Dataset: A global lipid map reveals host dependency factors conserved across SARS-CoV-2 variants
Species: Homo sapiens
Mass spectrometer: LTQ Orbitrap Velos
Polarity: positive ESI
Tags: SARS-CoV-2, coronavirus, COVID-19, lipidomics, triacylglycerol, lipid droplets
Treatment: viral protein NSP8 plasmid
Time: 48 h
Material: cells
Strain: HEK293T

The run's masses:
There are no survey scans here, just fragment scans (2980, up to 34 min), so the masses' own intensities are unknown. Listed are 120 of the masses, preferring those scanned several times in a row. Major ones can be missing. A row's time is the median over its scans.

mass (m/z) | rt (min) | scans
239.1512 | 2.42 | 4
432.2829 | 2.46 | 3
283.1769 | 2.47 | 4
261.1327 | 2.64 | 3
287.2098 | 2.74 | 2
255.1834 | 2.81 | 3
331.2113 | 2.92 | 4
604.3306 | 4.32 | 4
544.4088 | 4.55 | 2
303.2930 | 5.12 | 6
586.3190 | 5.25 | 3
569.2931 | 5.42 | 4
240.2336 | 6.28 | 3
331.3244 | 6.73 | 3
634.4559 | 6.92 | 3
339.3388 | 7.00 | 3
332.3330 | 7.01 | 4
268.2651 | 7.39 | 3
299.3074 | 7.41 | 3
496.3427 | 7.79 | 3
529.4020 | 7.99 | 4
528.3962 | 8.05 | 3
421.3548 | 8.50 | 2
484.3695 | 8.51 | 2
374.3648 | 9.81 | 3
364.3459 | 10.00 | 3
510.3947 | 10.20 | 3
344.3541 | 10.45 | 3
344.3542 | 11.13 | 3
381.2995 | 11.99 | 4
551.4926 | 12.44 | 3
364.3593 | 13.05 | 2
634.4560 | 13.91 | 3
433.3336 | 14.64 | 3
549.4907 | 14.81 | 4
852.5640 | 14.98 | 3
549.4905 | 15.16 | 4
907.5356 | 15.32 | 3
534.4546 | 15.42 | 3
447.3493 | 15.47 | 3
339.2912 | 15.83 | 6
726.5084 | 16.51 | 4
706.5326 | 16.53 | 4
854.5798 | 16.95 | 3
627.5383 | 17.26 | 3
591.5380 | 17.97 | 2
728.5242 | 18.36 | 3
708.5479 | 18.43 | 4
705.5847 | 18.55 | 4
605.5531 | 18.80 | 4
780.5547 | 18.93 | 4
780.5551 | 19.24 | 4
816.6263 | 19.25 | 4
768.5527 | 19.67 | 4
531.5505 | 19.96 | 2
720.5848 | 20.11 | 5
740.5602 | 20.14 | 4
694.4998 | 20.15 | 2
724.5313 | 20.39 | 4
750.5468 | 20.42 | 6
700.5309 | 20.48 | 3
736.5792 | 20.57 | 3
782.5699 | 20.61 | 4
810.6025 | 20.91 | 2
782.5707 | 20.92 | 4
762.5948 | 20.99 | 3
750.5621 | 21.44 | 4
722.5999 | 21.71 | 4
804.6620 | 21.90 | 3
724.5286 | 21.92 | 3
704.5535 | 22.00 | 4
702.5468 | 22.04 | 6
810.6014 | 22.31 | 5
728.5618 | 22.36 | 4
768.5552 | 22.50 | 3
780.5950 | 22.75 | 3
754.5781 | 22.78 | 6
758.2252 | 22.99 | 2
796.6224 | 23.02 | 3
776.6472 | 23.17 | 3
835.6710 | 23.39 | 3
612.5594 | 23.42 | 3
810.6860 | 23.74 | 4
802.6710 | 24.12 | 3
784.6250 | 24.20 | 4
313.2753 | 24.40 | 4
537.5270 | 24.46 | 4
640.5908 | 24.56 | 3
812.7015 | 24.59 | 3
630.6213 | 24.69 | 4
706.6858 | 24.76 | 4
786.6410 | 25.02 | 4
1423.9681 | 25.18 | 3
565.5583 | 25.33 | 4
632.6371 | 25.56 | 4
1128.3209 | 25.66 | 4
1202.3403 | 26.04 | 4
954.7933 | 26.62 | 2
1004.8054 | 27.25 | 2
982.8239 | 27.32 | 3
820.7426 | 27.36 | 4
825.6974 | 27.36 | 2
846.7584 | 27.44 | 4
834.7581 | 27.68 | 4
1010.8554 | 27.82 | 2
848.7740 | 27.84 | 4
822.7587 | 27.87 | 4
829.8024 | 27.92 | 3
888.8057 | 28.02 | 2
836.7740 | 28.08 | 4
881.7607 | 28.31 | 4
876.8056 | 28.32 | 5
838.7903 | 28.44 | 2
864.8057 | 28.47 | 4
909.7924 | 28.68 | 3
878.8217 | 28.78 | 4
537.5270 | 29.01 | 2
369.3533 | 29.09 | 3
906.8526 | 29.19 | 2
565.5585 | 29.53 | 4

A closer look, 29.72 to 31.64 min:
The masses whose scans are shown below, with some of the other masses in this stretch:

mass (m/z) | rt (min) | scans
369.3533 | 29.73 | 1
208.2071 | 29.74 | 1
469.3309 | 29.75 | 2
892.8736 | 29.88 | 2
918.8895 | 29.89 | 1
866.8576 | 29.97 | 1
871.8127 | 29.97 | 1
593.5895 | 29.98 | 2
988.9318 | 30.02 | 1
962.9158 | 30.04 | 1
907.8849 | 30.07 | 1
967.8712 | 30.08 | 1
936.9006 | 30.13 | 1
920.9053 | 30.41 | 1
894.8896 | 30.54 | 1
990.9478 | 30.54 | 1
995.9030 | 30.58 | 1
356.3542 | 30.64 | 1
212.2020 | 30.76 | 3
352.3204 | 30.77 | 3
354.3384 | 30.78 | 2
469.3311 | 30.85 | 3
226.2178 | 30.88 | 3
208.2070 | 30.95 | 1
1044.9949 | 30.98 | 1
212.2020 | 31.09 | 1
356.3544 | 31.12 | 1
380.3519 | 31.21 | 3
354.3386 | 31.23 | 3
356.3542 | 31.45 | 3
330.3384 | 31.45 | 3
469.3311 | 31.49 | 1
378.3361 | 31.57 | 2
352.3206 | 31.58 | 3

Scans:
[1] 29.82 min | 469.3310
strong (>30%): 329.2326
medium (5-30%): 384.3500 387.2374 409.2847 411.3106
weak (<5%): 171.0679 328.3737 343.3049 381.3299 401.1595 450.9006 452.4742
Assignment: Ion formula probably C28H46NaO4+. This scan alone may not settle the call. Much of the strong signal is not assigned to this ion.

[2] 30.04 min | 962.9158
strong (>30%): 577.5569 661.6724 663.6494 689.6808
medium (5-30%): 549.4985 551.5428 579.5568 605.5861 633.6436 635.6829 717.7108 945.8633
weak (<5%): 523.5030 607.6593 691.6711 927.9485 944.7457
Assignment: Composition C61H120NO6+; not identified further. This scan alone may not settle the call.

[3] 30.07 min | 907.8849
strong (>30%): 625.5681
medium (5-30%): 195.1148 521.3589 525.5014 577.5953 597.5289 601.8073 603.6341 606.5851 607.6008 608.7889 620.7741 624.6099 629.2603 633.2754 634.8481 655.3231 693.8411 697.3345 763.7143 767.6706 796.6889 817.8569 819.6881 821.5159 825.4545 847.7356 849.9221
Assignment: Ion formula probably C57H115N2O5+. This ion alone may not settle the call.
Assigned peaks: 606.5851 = C39H76NO3+; 577.5953 = C39H77O2+; 525.5014 = C32H65N2O3+; 195.1148 = C10H15N2O2+

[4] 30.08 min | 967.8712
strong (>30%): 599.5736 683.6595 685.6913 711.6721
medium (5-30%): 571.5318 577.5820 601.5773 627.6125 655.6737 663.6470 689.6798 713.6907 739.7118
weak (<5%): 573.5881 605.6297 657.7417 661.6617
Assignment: Composition C61H116NaO6+; not identified further. This ion alone may not settle the call.

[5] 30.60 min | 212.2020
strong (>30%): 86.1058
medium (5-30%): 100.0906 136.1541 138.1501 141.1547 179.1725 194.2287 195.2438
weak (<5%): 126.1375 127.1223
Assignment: Ion formula probably C13H26NO+. Much of the strong signal is not assigned to this ion.

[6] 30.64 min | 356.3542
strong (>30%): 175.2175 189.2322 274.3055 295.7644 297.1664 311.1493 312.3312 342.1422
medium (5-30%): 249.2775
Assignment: Composition C22H46NO2+; not identified further.

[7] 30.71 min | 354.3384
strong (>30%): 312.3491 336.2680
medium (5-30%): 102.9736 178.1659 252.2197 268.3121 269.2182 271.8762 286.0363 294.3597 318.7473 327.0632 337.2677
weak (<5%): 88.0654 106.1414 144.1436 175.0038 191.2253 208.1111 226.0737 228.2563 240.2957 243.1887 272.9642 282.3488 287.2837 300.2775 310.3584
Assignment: Ion formula probably C22H44NO2+. This scan alone may not settle the call. Much of the strong signal is not assigned to this ion.

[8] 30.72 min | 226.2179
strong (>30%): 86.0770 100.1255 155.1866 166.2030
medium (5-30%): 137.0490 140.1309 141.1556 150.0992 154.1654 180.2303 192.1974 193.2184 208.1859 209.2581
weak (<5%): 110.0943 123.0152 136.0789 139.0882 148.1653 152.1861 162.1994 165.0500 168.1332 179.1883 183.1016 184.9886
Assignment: Ion formula probably C14H28NO+. This scan alone may not settle the call. Much of the strong signal is not assigned to this ion.

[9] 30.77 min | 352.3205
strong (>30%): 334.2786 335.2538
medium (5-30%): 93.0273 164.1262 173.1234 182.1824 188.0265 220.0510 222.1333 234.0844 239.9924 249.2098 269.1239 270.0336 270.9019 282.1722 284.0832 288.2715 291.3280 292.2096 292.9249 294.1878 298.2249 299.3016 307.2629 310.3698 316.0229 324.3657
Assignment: Ion formula probably C20H43NNaO2+. This ion alone may not settle the call. Much of the strong signal is not assigned to this ion.

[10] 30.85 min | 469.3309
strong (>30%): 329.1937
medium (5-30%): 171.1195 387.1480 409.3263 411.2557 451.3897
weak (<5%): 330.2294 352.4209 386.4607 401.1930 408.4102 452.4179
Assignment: Ion formula probably C28H46NaO4+. This scan alone may not settle the call. Much of the strong signal is not assigned to this ion.

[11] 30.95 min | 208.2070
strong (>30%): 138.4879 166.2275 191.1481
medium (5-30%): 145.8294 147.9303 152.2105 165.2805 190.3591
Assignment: Ion formula probably C14H26N+. Much of the strong signal is not assigned to this ion.

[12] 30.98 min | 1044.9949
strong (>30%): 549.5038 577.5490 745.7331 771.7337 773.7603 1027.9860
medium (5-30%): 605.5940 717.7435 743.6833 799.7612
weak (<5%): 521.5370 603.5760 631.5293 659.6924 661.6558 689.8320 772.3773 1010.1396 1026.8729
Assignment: Ion formula probably C67H130NO6+. Likely class: Glycerolipids.
Assigned peaks: 799.7612 = C53H99O4+; 743.6833 = C48H89NO4+•

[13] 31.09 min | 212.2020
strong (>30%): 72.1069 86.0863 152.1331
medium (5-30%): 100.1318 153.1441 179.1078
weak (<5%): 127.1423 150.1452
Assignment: Ion formula probably C13H26NO+. This scan alone may not settle the call. Much of the strong signal is not assigned to this ion.

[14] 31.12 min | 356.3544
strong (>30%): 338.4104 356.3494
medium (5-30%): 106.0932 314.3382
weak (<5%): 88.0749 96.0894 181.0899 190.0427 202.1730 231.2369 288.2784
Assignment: Composition C22H46NO2+; not identified further. This scan alone may not settle the call. Much of the strong signal is not assigned to this ion.

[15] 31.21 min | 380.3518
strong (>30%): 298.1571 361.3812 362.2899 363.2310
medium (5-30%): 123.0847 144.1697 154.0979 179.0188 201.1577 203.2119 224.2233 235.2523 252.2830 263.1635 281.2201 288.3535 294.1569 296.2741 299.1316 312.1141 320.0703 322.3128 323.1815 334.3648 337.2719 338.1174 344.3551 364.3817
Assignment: Composition C22H47NNaO2+; not identified further. This ion alone may not settle the call.

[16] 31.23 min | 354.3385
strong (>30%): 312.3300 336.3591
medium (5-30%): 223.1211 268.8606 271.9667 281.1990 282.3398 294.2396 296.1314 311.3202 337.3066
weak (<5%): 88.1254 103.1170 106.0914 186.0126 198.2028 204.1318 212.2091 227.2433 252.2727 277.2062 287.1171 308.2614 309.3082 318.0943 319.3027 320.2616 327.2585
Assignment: Ion formula probably C22H44NO2+. Much of the strong signal is not assigned to this ion.

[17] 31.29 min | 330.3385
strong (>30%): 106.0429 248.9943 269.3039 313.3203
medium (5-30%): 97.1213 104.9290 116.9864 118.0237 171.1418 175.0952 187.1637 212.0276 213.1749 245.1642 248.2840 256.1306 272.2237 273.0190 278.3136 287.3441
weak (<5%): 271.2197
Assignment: Ion formula probably C20H44NO2+. Much of the strong signal is not assigned to this ion.

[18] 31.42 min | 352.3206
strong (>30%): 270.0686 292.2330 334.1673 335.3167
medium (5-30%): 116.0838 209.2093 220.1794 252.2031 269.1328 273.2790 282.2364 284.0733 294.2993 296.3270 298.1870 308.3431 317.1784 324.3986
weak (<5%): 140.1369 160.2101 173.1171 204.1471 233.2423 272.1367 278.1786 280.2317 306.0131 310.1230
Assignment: Ion formula probably C20H43NNaO2+. This ion alone may not settle the call. Much of the strong signal is not assigned to this ion.

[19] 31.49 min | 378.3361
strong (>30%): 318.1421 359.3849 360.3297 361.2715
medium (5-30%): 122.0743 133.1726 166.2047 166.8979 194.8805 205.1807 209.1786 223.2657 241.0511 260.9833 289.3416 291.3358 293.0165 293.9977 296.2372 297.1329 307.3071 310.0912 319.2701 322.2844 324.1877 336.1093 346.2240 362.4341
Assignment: Composition C22H45NNaO2+; not identified further. This ion alone may not settle the call. Much of the strong signal is not assigned to this ion.

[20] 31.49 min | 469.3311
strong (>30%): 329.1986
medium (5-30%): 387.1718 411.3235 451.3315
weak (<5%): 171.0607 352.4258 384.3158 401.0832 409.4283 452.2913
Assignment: Ion formula probably C28H46NaO4+. This scan alone may not settle the call. Much of the strong signal is not assigned to this ion.

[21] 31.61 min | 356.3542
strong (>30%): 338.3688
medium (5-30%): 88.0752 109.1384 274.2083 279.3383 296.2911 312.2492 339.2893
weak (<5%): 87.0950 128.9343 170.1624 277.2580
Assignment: Composition C22H46NO2+; not identified further. Much of the strong signal is not assigned to this ion.

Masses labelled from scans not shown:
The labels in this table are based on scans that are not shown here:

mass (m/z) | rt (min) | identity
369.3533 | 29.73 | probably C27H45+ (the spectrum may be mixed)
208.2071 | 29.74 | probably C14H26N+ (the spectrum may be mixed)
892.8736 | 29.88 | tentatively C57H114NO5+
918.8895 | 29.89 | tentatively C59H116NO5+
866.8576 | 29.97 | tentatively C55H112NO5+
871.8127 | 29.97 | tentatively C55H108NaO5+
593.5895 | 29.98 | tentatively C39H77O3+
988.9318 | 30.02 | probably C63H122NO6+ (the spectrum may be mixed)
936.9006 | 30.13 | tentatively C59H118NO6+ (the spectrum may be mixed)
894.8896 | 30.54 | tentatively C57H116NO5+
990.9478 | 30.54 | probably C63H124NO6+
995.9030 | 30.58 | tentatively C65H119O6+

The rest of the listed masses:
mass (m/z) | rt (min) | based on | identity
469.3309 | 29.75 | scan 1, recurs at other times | tentatively C28H46NaO4+ (the spectrum may be mixed) (perhaps background, or a peak's tail)
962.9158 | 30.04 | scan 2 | probably C61H120NO6+
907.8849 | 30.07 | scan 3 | tentatively C57H115N2O5+
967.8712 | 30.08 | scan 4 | probably C61H116NaO6+
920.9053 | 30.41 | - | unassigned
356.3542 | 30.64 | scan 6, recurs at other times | probably C22H46NO2+ (perhaps background, or a peak's tail)
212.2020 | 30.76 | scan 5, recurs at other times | tentatively C13H26NO+ (the spectrum may be mixed) (perhaps background, or a peak's tail)
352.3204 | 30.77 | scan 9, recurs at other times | tentatively C20H43NNaO2+ (the spectrum may be mixed) (perhaps background, or a peak's tail)
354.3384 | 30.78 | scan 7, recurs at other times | tentatively C22H44NO2+ (the spectrum may be mixed) (perhaps background, or a peak's tail)
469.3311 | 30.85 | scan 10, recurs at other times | tentatively C28H46NaO4+ (the spectrum may be mixed) (perhaps background, or a peak's tail)
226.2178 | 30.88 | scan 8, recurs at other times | tentatively C14H28NO+ (the spectrum may be mixed) (perhaps background, or a peak's tail)
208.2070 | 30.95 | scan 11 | tentatively C14H26N+ (the spectrum may be mixed)
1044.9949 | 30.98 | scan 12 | tentatively C67H130NO6+
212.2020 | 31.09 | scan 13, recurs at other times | tentatively C13H26NO+ (the spectrum may be mixed) (perhaps background, or a peak's tail)
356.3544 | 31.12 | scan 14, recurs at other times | probably C22H46NO2+ (the spectrum may be mixed) (perhaps background, or a peak's tail)
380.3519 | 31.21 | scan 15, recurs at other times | probably C22H47NNaO2+ (perhaps background, or a peak's tail)
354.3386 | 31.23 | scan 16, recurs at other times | tentatively C22H44NO2+ (the spectrum may be mixed) (perhaps background, or a peak's tail)
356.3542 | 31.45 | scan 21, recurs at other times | probably C22H46NO2+ (the spectrum may be mixed) (perhaps background, or a peak's tail)
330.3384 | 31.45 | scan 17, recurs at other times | tentatively C20H44NO2+ (the spectrum may be mixed) (perhaps background, or a peak's tail)
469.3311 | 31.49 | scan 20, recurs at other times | tentatively C28H46NaO4+ (the spectrum may be mixed) (perhaps background, or a peak's tail)
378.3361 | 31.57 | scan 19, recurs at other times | probably C22H45NNaO2+ (the spectrum may be mixed) (perhaps background, or a peak's tail)
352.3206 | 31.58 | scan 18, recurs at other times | tentatively C20H43NNaO2+ (the spectrum may be mixed) (perhaps background, or a peak's tail)